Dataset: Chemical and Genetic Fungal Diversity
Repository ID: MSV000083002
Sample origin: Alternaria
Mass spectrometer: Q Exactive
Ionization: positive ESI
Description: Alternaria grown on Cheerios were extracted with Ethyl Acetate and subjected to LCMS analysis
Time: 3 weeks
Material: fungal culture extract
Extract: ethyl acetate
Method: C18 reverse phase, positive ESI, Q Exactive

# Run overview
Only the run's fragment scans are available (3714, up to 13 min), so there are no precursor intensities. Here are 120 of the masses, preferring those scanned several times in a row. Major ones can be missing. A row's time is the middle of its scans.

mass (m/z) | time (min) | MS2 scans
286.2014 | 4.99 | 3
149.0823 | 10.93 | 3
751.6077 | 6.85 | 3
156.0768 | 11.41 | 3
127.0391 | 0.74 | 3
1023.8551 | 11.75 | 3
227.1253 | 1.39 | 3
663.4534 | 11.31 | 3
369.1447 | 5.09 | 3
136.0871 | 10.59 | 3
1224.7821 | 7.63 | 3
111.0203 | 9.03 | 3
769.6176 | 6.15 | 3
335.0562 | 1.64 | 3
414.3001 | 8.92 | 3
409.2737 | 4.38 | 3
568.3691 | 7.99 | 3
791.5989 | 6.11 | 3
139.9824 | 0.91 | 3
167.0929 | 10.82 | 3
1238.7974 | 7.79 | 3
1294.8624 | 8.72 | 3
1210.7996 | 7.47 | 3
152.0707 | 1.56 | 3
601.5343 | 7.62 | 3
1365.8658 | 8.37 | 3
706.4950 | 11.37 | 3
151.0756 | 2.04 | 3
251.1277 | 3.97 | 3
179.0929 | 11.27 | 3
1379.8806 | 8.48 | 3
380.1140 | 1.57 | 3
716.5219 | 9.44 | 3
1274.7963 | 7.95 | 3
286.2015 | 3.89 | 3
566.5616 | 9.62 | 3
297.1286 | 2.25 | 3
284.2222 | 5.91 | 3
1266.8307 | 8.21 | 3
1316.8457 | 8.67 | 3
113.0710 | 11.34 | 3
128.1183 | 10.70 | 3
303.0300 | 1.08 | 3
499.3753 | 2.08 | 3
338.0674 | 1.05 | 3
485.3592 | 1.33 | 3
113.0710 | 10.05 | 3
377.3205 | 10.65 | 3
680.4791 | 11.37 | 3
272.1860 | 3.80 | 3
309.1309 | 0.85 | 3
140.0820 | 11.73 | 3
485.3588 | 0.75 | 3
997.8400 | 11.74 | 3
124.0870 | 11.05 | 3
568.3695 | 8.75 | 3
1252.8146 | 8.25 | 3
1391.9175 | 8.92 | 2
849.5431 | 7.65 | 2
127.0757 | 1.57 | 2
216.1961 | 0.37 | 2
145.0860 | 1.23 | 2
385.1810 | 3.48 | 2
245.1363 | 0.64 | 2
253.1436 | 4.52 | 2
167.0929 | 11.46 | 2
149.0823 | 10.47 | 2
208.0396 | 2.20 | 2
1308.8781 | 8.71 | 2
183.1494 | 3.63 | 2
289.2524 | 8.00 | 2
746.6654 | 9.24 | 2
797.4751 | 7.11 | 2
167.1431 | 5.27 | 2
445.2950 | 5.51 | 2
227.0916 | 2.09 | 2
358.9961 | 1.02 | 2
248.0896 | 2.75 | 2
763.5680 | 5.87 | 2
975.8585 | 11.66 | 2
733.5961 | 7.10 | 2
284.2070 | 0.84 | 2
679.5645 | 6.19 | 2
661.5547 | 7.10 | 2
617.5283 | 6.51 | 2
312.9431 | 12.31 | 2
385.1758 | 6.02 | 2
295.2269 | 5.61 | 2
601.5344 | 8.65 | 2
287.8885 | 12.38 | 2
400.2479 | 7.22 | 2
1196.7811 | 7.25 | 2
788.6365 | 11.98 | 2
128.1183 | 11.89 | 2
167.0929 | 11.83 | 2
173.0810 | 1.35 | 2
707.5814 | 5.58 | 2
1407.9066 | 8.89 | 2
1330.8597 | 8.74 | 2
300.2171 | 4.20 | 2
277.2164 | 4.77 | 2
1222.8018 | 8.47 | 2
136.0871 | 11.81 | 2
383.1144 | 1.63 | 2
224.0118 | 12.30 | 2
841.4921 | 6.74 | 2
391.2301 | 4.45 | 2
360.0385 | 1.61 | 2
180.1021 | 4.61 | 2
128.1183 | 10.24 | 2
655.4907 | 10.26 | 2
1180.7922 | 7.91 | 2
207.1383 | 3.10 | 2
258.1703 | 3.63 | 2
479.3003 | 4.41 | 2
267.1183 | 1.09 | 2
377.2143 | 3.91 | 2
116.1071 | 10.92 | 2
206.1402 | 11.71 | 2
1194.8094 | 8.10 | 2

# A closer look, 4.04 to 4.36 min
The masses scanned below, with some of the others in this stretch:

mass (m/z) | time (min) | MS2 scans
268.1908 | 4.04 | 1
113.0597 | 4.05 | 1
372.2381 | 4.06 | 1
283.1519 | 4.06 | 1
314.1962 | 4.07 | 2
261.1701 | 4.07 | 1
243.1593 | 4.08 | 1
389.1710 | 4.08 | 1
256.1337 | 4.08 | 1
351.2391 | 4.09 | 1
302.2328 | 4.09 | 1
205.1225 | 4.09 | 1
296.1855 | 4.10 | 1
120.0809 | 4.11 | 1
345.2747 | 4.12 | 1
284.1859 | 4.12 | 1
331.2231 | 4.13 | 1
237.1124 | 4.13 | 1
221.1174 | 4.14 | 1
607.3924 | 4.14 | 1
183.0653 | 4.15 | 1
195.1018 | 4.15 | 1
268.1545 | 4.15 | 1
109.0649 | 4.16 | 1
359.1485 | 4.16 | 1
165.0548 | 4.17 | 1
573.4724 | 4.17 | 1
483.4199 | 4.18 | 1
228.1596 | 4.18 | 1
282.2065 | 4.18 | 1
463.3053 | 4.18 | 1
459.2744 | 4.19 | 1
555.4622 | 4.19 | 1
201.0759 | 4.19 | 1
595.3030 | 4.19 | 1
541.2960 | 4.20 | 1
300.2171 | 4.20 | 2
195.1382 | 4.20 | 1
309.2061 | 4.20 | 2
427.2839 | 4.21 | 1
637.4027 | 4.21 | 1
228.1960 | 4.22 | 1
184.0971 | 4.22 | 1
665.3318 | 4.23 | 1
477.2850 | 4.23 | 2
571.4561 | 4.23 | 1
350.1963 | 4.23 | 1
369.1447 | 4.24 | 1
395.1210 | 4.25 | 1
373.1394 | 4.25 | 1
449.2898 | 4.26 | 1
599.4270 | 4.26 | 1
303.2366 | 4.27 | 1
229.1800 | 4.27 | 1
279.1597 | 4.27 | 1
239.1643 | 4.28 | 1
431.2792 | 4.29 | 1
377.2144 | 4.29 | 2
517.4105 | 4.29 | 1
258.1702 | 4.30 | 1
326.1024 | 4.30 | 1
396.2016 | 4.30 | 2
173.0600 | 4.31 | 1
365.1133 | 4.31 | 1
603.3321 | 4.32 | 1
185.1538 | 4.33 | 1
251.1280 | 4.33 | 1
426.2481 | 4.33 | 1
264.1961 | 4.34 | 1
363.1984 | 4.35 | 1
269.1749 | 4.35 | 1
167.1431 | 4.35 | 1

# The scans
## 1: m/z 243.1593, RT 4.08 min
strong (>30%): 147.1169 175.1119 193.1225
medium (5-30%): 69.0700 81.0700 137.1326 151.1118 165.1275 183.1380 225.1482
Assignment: The ion is C13H23O4+.
Peaks:
- 69.0700 = C5H9+ (C8H14O4 lost)
- 81.0700 = C6H9+ (C7H14O4 lost)
- 137.1326 = C10H17+ (C3H6O4 lost)
- 151.1118 = C10H15O+ (C3H8O3 lost)
- 165.1275 = C11H17O+ (C2H6O3 lost)
- 175.1119 = C12H15O+
- 183.1380 = C11H19O2+ (C2H4O2 lost)
- 193.1225 = C12H17O2+
- 225.1482 = C13H21O3+ (H2O lost)

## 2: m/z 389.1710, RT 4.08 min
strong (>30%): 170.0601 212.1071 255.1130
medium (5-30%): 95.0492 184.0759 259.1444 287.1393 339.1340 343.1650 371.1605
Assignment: C20H25N2O6+; most likely C20H24N2O6 as [M+H]+. No structure assigned.
Peaks:
- 95.0492 = C6H7O+
- 170.0601 = C11H8NO+
- 184.0759 = C12H10NO+
- 212.1071 = C14H14NO+ (C6H11NO5 lost)
- 255.1130 = C15H15N2O2+ (C5H10O4 lost)
- 259.1444 = C15H19N2O2+ (C5H6O4 lost)
- 287.1393 = C16H19N2O3+ (C4H6O3 lost)
- 339.1340 = C19H19N2O4+
- 343.1650 = C19H23N2O4+ (CH2O2 lost)
- 371.1605 = C20H23N2O5+ (H2O lost)

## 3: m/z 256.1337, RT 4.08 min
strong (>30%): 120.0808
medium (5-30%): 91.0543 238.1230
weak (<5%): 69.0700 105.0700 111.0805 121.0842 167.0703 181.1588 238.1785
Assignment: C16H18NO2+; most likely C16H17NO2 as [M+H]+. No structure assigned.
Peaks:
- 91.0543 = C7H7+ (C9H11NO2 lost)
- 120.0808 = C8H10N+ (C8H8O2 lost)
- 238.1230 = C16H16NO+ (H2O lost)

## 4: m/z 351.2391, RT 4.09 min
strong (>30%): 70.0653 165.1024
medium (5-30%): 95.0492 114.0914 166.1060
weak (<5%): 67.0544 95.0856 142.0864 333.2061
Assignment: Tentative formulas, best first: C18H31N4O3+, score 0.69. Top candidate: [M+H]+ of C18H30N4O3. If C18H31N4O3+: assigned product ions: 165.1024 C9H13N2O+, 114.0914 C6H12NO+, 95.0492 C6H7O+, 70.0653 C4H8N+. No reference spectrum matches.

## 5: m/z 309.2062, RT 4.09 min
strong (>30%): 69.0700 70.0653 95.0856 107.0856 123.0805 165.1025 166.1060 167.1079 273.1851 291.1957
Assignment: Precursor loses H2O to 291.1957, 2 H2O to 273.1851. Small ions: 123.0805 C8H11O+, 107.0856 C8H11+, 95.0856 C7H11+, 70.0653 C4H8N+, 69.0700 C5H9+. Possible markers: 70.0653 (proline immonium). No formula scored well. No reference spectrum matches.

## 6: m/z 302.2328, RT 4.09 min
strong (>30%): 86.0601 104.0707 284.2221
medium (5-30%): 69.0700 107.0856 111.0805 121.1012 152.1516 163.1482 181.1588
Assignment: C16H32NO4+; most likely C16H31NO4 as [M+H]+. No structure assigned.
Peaks:
- 69.0700 = C5H9+
- 86.0601 = C4H8NO+
- 104.0707 = C4H10NO2+ (C12H22O2 lost)
- 107.0856 = C8H11+
- 111.0805 = C7H11O+ (C9H21NO3 lost)
- 163.1482 = C12H19+
- 181.1588 = C12H21O+ (C4H11NO3 lost)
- 284.2221 = C16H30NO3+ (H2O lost)

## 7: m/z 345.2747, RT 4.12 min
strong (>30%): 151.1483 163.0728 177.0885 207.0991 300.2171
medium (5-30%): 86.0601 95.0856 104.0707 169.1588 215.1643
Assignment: C18H37N2O4+; most likely C18H33NO4 as [M+NH4]+. No structure assigned.
Peaks:
- 86.0601 = C4H8NO+
- 95.0856 = C7H11+
- 104.0707 = C4H10NO2+
- 151.1483 = C11H19+ (C7H18N2O4 lost)
- 169.1588 = C11H21O+ (C7H16N2O3 lost)
- 215.1643 = C12H23O3+ (C6H14N2O lost)
- 300.2171 = C16H30NO4+ (C2H7N lost)

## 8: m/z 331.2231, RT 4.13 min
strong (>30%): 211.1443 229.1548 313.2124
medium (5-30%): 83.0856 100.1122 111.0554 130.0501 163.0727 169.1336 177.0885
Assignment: Precursor ion composition C16H31N2O5+; no structure assigned.
Peaks:
- 83.0856 = C6H11+
- 100.1122 = C6H14N+
- 111.0554 = C5H7N2O+
- 130.0501 = C5H8NO3+
- 169.1336 = C9H17N2O+ (C7H14O4 lost)
- 211.1443 = C11H19N2O2+ (C5H12O3 lost)
- 229.1548 = C11H21N2O3+ (C5H10O2 lost)
- 313.2124 = C16H29N2O4+ (H2O lost)

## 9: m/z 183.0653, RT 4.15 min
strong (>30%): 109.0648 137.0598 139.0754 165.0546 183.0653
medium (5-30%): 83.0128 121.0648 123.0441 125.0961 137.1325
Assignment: The ion is C9H11O4+.
Peaks:
- 83.0128 = C4H3O2+ (C5H8O2 lost)
- 109.0648 = C7H9O+ (C2H2O3 lost)
- 121.0648 = C8H9O+ (CH2O3 lost)
- 123.0441 = C7H7O2+ (C2H4O2 lost)
- 137.0598 = C8H9O2+ (CH2O2 lost)
- 139.0754 = C8H11O2+ (CO2 lost)
- 165.0546 = C9H9O3+ (H2O lost)
- 183.0653 = C9H11O4+ (precursor)

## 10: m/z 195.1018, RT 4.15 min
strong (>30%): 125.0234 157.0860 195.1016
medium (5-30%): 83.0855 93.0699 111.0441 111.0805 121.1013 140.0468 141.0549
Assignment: The ion is C11H15O3+.
Peaks:
- 83.0855 = C6H11+ (C5H4O3 lost)
- 93.0699 = C7H9+ (C4H6O3 lost)
- 111.0441 = C6H7O2+ (C5H8O lost)
- 111.0805 = C7H11O+ (C4H4O2 lost)
- 125.0234 = C6H5O3+ (C5H10 lost)
- 140.0468 = C7H8O3+•
- 141.0549 = C7H9O3+ (C4H6 lost)
- 157.0860 = C8H13O3+ (C3H2 lost)
- 195.1016 = C11H15O3+ (precursor)

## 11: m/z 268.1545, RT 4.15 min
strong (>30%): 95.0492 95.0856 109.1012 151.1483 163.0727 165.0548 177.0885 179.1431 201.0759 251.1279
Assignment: Tentative composition C14H22NO4+.
Peaks:
- 95.0492 = C6H7O+ (C8H15NO3 lost)
- 95.0856 = C7H11+ (C7H11NO4 lost)
- 109.1012 = C8H13+ (C6H9NO4 lost)
- 151.1483 = C11H19+ (C3H3NO4 lost)
- 165.0548 = C9H9O3+ (C5H13NO lost)
- 179.1431 = C12H19O+ (C2H3NO3 lost)
- 251.1279 = C14H19O4+ (NH3 lost)

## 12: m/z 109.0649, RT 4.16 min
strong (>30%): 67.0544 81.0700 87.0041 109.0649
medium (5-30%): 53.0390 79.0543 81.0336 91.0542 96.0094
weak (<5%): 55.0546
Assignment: The ion is C7H9O+.
Peaks:
- 53.0390 = C4H5+ (C3H4O lost)
- 55.0546 = C4H7+ (C3H2O lost)
- 67.0544 = C5H7+ (C2H2O lost)
- 79.0543 = C6H7+ (CH2O lost)
- 81.0336 = C5H5O+ (C2H4 lost)
- 81.0700 = C6H9+ (CO lost)
- 91.0542 = C7H7+ (H2O lost)
- 109.0649 = C7H9O+ (precursor)

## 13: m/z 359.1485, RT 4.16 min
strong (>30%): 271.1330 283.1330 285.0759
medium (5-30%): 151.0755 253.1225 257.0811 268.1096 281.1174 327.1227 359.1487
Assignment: C20H23O6+; most likely C20H22O6 as [M+H]+. No structure assigned.
Peaks:
- 151.0755 = C9H11O2+
- 253.1225 = C17H17O2+ (C3H6O4 lost)
- 257.0811 = C15H13O4+ (C5H10O2 lost)
- 268.1096 = C17H16O3+•
- 271.1330 = C17H19O3+ (C3H4O3 lost)
- 281.1174 = C18H17O3+ (C2H6O3 lost)
- 283.1330 = C18H19O3+ (C2H4O3 lost)
- 285.0759 = C16H13O5+ (C4H10O lost)
- 327.1227 = C19H19O5+ (CH4O lost)
- 359.1487 = C20H23O6+ (precursor)

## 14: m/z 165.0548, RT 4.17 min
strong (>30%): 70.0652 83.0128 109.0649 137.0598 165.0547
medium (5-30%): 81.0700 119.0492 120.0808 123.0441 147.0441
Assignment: Precursor loses H2O to 147.0441, CO to 137.0598, C2H2O to 123.0441, CH2O2 to 119.0492. Small ions: 123.0441 C7H7O2+, 109.0649 C7H9O+, 83.0128 C4H3O2+. No formula scored well. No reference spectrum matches.

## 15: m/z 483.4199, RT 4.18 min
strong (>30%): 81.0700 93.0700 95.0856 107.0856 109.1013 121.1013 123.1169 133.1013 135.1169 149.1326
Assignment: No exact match. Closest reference: Protopanaxadiol, CC(C)=CCCC(C)(O)C1CCC2(C)C1C(O)CC1C3(C)CCC(O)C(C)(C)C3CCC12C ([M+H-2H2O]+ 425.3778), shifted by +58.0419 (+C3H6O). That gives C33H55O2+. Treat the relationship as a lead only.
Peaks:
- 81.0700 = C6H9+
- 93.0700 = C7H9+
- 95.0856 = C7H11+
- 107.0856 = C8H11+
- 109.1013 = C8H13+
- 149.1326 = C11H17+

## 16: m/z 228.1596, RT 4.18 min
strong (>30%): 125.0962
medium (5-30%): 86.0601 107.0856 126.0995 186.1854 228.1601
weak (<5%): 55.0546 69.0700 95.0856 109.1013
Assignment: C12H22NO3+; most likely C12H18O3 as [M+NH4]+. No structure assigned.
Peaks:
- 69.0700 = C5H9+ (C7H13NO3 lost)
- 107.0856 = C8H11+ (C4H11NO3 lost)
- 125.0962 = C8H13O+ (C4H9NO2 lost)
- 228.1601 = C12H22NO3+ (precursor)

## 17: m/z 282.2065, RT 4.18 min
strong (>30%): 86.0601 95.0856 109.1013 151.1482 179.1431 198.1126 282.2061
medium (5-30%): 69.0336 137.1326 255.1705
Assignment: The ion is C16H28NO3+.
Peaks:
- 69.0336 = C4H5O+
- 86.0601 = C4H8NO+ (C12H20O2 lost)
- 95.0856 = C7H11+ (C9H17NO3 lost)
- 109.1013 = C8H13+ (C8H15NO3 lost)
- 137.1326 = C10H17+ (C6H11NO3 lost)
- 151.1482 = C11H19+ (C5H9NO3 lost)
- 179.1431 = C12H19O+ (C4H9NO2 lost)
- 198.1126 = C10H16NO3+ (C6H12 lost)
- 282.2061 = C16H28NO3+ (precursor)

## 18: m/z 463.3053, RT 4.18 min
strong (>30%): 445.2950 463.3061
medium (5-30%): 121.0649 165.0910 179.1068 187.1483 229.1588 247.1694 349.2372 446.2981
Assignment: The ion is C27H43O6+.
Peaks:
- 121.0649 = C8H9O+
- 165.0910 = C10H13O2+
- 179.1068 = C11H15O2+
- 187.1483 = C14H19+
- 229.1588 = C16H21O+
- 247.1694 = C16H23O2+
- 349.2372 = C21H33O4+ (C6H10O2 lost)
- 445.2950 = C27H41O5+ (H2O lost)
- 463.3061 = C27H43O6+ (precursor)

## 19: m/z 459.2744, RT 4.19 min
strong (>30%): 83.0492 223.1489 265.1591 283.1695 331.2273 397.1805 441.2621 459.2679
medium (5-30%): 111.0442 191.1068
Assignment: The ion is C27H39O6+.
Peaks:
- 83.0492 = C5H7O+
- 111.0442 = C6H7O2+
- 191.1068 = C12H15O2+
- 223.1489 = C17H19+
- 265.1591 = C19H21O+ (C8H18O5 lost)
- 283.1695 = C19H23O2+ (C8H16O4 lost)
- 331.2273 = C21H31O3+ (C6H8O3 lost)
- 441.2621 = C27H37O5+ (H2O lost)

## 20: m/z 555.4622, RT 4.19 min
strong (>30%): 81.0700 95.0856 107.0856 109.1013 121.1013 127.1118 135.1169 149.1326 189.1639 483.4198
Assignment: Tentative formulas, best first: C33H63O6+, score 0.88. Top candidate: [M+H]+ of C33H62O6. If C33H63O6+: assigned ions: 483.4198 C33H55O2+, 189.1639 C14H21+, 149.1326 C11H17+, 127.1118 C8H15O+, 109.1013 C8H13+, 107.0856 C8H11+, 95.0856 C7H11+, 81.0700 C6H9+. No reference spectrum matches.

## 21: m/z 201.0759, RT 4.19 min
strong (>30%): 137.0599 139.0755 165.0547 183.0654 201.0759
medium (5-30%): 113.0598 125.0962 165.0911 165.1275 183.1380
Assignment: The ion is C9H13O5+.
Peaks:
- 113.0598 = C6H9O2+ (C3H4O3 lost)
- 137.0599 = C8H9O2+ (CH2O2 + H2O lost)
- 139.0755 = C8H11O2+ (CH2O3 lost)
- 165.0547 = C9H9O3+ (2 H2O lost)
- 183.0654 = C9H11O4+ (H2O lost)
- 201.0759 = C9H13O5+ (precursor)

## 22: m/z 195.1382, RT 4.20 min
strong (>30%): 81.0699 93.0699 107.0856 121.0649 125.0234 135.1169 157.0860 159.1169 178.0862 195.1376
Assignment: The ion is C12H19O2+.
Peaks:
- 81.0699 = C6H9+ (C6H10O2 lost)
- 93.0699 = C7H9+ (C5H10O2 lost)
- 107.0856 = C8H11+ (C4H8O2 lost)
- 121.0649 = C8H9O+ (C4H10O lost)
- 159.1169 = C12H15+ (2 H2O lost)
- 195.1376 = C12H19O2+ (precursor)

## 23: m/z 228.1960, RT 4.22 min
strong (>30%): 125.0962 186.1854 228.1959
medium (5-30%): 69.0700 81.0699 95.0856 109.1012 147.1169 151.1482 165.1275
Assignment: C13H26NO2+; most likely C13H25NO2 as [M+H]+. No structure assigned.
Peaks:
- 69.0700 = C5H9+ (C8H17NO2 lost)
- 81.0699 = C6H9+ (C7H17NO2 lost)
- 95.0856 = C7H11+ (C6H15NO2 lost)
- 109.1012 = C8H13+ (C5H13NO2 lost)
- 125.0962 = C8H13O+ (C5H13NO lost)
- 151.1482 = C11H19+ (C2H7NO2 lost)
- 165.1275 = C11H17O+
- 186.1854 = C11H24NO+ (C2H2O lost)
- 228.1959 = C13H26NO2+ (precursor)

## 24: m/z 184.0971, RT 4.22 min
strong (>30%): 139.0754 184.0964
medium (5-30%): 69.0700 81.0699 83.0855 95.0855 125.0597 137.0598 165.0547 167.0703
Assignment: The ion is C9H14NO3+. This scan alone may not settle the call.
Peaks:
- 69.0700 = C5H9+ (C4H5NO3 lost)
- 81.0699 = C6H9+ (C3H5NO3 lost)
- 83.0855 = C6H11+ (C3H3NO3 lost)
- 95.0855 = C7H11+ (C2H3NO3 lost)
- 125.0597 = C7H9O2+ (C2H5NO lost)
- 137.0598 = C8H9O2+ (CH5NO lost)
- 139.0754 = C8H11O2+ (CH3NO lost)
- 167.0703 = C9H11O3+ (NH3 lost)
- 184.0964 = C9H14NO3+ (precursor)

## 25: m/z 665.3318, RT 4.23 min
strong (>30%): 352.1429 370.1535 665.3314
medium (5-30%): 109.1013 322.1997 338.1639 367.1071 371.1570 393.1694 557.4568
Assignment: Small ions: 109.1013 C8H13+. No formula scored well. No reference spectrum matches.

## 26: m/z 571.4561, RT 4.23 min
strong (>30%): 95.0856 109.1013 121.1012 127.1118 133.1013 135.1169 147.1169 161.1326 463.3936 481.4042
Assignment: Tentative formulas, best first: C33H63O7+, score 0.63. Top candidate: [M+H]+ of C33H62O7. If C33H63O7+: assigned ions: 481.4042 C33H53O2+, 161.1326 C12H17+, 127.1118 C8H15O+, 109.1013 C8H13+, 95.0856 C7H11+. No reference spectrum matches.

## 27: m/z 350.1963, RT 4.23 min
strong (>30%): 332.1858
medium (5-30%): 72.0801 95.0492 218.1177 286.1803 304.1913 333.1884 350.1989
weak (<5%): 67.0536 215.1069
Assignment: C19H28NO5+; most likely C19H27NO5 as [M+H]+. No structure assigned.
Peaks:
- 67.0536 = C5H7+
- 72.0801 = C4H10N+
- 95.0492 = C6H7O+
- 215.1069 = C14H15O2+ (C5H13NO3 lost)
- 218.1177 = C13H16NO2+ (C6H12O3 lost)
- 286.1803 = C18H24NO2+ (CH2O2 + H2O lost)
- 304.1913 = C18H26NO3+ (CH2O2 lost)
- 332.1858 = C19H26NO4+ (H2O lost)
- 350.1989 = C19H28NO5+ (precursor)

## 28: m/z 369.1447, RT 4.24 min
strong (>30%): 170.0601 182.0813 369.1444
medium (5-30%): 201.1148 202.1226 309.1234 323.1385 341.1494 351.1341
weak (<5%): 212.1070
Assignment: C20H21N2O5+; most likely C20H20N2O5 as [M+H]+. No structure assigned.
Peaks:
- 170.0601 = C11H8NO+ (C9H13NO4 lost)
- 182.0813 = C9H12NO3+ (C11H9NO2 lost)
- 201.1148 = C13H15NO+•
- 202.1226 = C13H16NO+ (C7H5NO4 lost)
- 212.1070 = C14H14NO+ (C6H7NO4 lost)
- 309.1234 = C18H17N2O3+ (C2H4O2 lost)
- 323.1385 = C19H19N2O3+ (CH2O2 lost)
- 341.1494 = C19H21N2O4+ (CO lost)
- 351.1341 = C20H19N2O4+ (H2O lost)
- 369.1444 = C20H21N2O5+ (precursor)

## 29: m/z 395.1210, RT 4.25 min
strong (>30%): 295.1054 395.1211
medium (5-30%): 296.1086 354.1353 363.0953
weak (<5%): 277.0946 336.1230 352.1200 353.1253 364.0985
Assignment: C19H20N2NaO6+; most likely C19H20N2O6 as [M+Na]+. No structure assigned.
Peaks:
- 277.0946 = C15H14N2NaO2+ (C4H6O4 lost)
- 295.1054 = C15H16N2NaO3+ (C4H4O3 lost)
- 363.0953 = C18H16N2NaO5+ (CH4O lost)
- 395.1211 = C19H20N2NaO6+ (precursor)
Possible structures for C19H20N2O6 [M+Na]+ (probability):
- 17% COC(=O)CC(=O)N1C(=O)C2C(Cc3cccc4c3C2(O)C(=O)N4)C1(C)C (in silico)
- 83% none of these

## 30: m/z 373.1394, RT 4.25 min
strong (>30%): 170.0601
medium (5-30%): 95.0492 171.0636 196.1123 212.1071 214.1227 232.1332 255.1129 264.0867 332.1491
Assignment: Appears at about the same time as scan 29, and together they fit one molecule, C19H20N2O6, as [M+Na]+ there and [M+H]+ here. The ion is then C19H21N2O6+.
Peaks:
- 95.0492 = C6H7O+
- 170.0601 = C11H8NO+
- 196.1123 = C14H14N+ (C5H7NO6 lost)
- 212.1071 = C14H14NO+ (C5H7NO5 lost)
- 214.1227 = C14H16NO+ (C5H5NO5 lost)
- 232.1332 = C14H18NO2+ (C5H3NO4 lost)
- 255.1129 = C15H15N2O2+ (C4H6O4 lost)
- 264.0867 = C13H14NO5+ (C6H7NO lost)

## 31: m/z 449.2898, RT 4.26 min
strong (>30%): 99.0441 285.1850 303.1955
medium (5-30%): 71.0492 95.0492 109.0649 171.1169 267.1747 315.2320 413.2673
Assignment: The ion is C26H41O6+. Likely class: Steroids and steroid derivatives.
Peaks:
- 71.0492 = C4H7O+
- 95.0492 = C6H7O+
- 99.0441 = C5H7O2+
- 109.0649 = C7H9O+
- 171.1169 = C13H15+
- 285.1850 = C19H25O2+ (C7H16O4 lost)
- 303.1955 = C19H27O3+ (C7H14O3 lost)
- 315.2320 = C21H31O2+ (C5H10O4 lost)
- 413.2673 = C26H37O4+ (2 H2O lost)

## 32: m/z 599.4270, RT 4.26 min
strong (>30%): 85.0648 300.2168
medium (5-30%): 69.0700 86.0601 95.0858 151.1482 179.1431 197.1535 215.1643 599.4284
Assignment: Tentative composition C32H59N2O8+.
Peaks:
- 69.0700 = C5H9+
- 85.0648 = C5H9O+
- 86.0601 = C4H8NO+
- 95.0858 = C7H11+
- 151.1482 = C11H19+
- 179.1431 = C12H19O+
- 197.1535 = C12H21O2+
- 215.1643 = C12H23O3+
- 300.2168 = C16H30NO4+
- 599.4284 = C32H59N2O8+ (precursor)

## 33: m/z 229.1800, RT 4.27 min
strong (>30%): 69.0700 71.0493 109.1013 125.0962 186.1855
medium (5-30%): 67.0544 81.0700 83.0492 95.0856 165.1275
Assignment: C13H25O3+; most likely C13H24O3 as [M+H]+. No structure assigned. This scan alone may not settle the call.
Peaks:
- 67.0544 = C5H7+ (C8H18O3 lost)
- 69.0700 = C5H9+ (C8H16O3 lost)
- 71.0493 = C4H7O+ (C9H18O2 lost)
- 81.0700 = C6H9+ (C7H16O3 lost)
- 83.0492 = C5H7O+ (C8H18O2 lost)
- 95.0856 = C7H11+ (C6H14O3 lost)
- 109.1013 = C8H13+ (C5H12O3 lost)
- 125.0962 = C8H13O+ (C5H12O2 lost)
- 165.1275 = C11H17O+

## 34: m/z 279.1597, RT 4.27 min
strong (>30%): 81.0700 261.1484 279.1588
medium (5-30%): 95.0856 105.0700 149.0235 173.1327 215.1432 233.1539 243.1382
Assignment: The ion is C16H23O4+.
Peaks:
- 81.0700 = C6H9+ (C10H14O4 lost)
- 95.0856 = C7H11+ (C9H12O4 lost)
- 105.0700 = C8H9+ (C8H14O4 lost)
- 149.0235 = C8H5O3+ (C8H18O lost)
- 173.1327 = C13H17+ (C3H6O4 lost)
- 215.1432 = C15H19O+ (CH2O2 + H2O lost)
- 233.1539 = C15H21O2+ (CH2O2 lost)
- 243.1382 = C16H19O2+ (2 H2O lost)
- 261.1484 = C16H21O3+ (H2O lost)
- 279.1588 = C16H23O4+ (precursor)

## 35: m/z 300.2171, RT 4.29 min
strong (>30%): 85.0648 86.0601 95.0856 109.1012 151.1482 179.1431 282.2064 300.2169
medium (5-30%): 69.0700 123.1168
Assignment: The ion is C16H30NO4+.
Peaks:
- 69.0700 = C5H9+
- 85.0648 = C5H9O+
- 86.0601 = C4H8NO+
- 95.0856 = C7H11+
- 109.1012 = C8H13+ (C8H17NO4 lost)
- 151.1482 = C11H19+ (C5H11NO4 lost)
- 179.1431 = C12H19O+ (C4H11NO3 lost)
- 282.2064 = C16H28NO3+ (H2O lost)
- 300.2169 = C16H30NO4+ (precursor)

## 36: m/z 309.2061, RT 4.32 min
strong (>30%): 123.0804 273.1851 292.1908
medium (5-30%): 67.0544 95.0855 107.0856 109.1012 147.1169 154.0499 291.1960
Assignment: The ion is C18H29O4+.
Peaks:
- 67.0544 = C5H7+
- 95.0855 = C7H11+
- 107.0856 = C8H11+
- 109.1012 = C8H13+
- 123.0804 = C8H11O+ (C10H18O3 lost)
- 273.1851 = C18H25O2+ (2 H2O lost)
- 291.1960 = C18H27O3+ (H2O lost)

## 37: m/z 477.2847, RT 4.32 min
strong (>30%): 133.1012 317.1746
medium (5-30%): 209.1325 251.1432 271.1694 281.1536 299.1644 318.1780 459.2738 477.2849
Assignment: The ion is C27H41O7+.
Peaks:
- 209.1325 = C16H17+
- 251.1432 = C18H19O+
- 271.1694 = C18H23O2+
- 299.1644 = C19H23O3+ (C8H18O4 lost)
- 317.1746 = C19H25O4+ (C8H16O3 lost)
- 459.2738 = C27H39O6+ (H2O lost)
- 477.2849 = C27H41O7+ (precursor)

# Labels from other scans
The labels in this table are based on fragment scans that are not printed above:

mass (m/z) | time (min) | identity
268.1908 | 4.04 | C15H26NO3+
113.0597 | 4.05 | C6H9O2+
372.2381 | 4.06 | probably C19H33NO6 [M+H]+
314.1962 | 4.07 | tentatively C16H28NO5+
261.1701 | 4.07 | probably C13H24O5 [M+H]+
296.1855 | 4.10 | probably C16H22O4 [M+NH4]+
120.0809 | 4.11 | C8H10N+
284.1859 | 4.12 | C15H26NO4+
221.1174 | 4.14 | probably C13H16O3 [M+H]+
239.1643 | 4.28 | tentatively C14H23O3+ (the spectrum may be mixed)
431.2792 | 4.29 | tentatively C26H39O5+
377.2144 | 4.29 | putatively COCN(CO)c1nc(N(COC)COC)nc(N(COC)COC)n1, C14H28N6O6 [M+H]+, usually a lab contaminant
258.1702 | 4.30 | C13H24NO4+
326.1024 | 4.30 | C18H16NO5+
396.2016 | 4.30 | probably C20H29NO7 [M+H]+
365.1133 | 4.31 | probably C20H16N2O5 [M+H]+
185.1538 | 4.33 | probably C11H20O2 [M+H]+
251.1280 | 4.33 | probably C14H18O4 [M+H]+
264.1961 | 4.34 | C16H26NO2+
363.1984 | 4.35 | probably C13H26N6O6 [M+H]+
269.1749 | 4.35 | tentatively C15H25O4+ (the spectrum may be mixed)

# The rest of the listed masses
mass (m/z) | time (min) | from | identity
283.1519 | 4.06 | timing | probably [M+Na]+ of the molecule that gives 261.1701 (C13H24O5)
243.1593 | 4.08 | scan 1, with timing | probably [M+H-H2O]+ of the molecule that gives 261.1701 (C13H24O5)
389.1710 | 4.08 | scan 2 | probably C20H24N2O6 [M+H]+
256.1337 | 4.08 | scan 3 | probably C16H17NO2 [M+H]+
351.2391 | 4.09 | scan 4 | unknown
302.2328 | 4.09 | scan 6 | probably C16H31NO4 [M+H]+
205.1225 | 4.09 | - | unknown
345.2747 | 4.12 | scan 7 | probably C18H33NO4 [M+NH4]+
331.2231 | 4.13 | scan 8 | C16H31N2O5+
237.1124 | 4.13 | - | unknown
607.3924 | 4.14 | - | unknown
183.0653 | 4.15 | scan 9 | C9H11O4+
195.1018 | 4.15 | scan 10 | C11H15O3+
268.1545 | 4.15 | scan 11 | tentatively C14H22NO4+
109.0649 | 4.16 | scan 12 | C7H9O+
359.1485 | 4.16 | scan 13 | probably C20H22O6 [M+H]+
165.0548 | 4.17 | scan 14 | unknown
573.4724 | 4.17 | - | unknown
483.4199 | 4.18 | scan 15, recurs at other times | C33H55O2+ (perhaps background, or a peak's tail)
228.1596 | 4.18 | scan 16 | probably C12H18O3 [M+NH4]+
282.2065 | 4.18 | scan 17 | C16H28NO3+
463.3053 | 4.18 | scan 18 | C27H43O6+
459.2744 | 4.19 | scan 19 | C27H39O6+
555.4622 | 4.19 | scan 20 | unknown
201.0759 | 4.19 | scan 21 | C9H13O5+
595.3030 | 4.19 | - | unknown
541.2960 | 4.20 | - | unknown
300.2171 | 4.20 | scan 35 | C16H30NO4+
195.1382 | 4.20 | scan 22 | C12H19O2+
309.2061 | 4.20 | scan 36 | C18H29O4+
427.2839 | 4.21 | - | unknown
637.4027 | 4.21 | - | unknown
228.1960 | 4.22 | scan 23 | probably C13H25NO2 [M+H]+
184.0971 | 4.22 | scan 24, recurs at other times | probably C9H14NO3+ (perhaps background, or a peak's tail)
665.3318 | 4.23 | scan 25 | unknown
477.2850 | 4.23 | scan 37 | C27H41O7+
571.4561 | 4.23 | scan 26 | unknown
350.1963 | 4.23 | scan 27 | probably C19H27NO5 [M+H]+
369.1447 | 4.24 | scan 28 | probably C20H20N2O5 [M+H]+
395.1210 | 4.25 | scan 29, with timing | probably [M+Na]+ of the molecule that gives 373.1394 (C19H20N2O6)
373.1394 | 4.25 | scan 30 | probably C19H20N2O6 [M+H]+
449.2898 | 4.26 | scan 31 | C26H41O6+
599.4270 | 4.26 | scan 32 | tentatively C32H59N2O8+
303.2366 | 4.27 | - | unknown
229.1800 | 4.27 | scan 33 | probably C13H24O3 [M+H]+
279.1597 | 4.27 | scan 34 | C16H23O4+
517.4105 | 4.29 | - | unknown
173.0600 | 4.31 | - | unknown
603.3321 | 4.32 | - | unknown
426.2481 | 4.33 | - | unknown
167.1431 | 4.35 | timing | probably [M+H-H2O]+ of the molecule that gives 185.1538 (C11H20O2)

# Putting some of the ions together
- At 4.07 min, 3 masses probably come from one molecule, C13H24O5: 261.1701 [M+H]+, 283.1519 [M+Na]+ and 243.1593 [M+H-H2O]+.
- At 4.25 min, 2 masses probably come from one molecule, C19H20N2O6: 373.1394 [M+H]+ and 395.1210 [M+Na]+.
- At 4.33 min, 2 masses probably come from one molecule, C11H20O2: 185.1538 [M+H]+ and 167.1431 [M+H-H2O]+.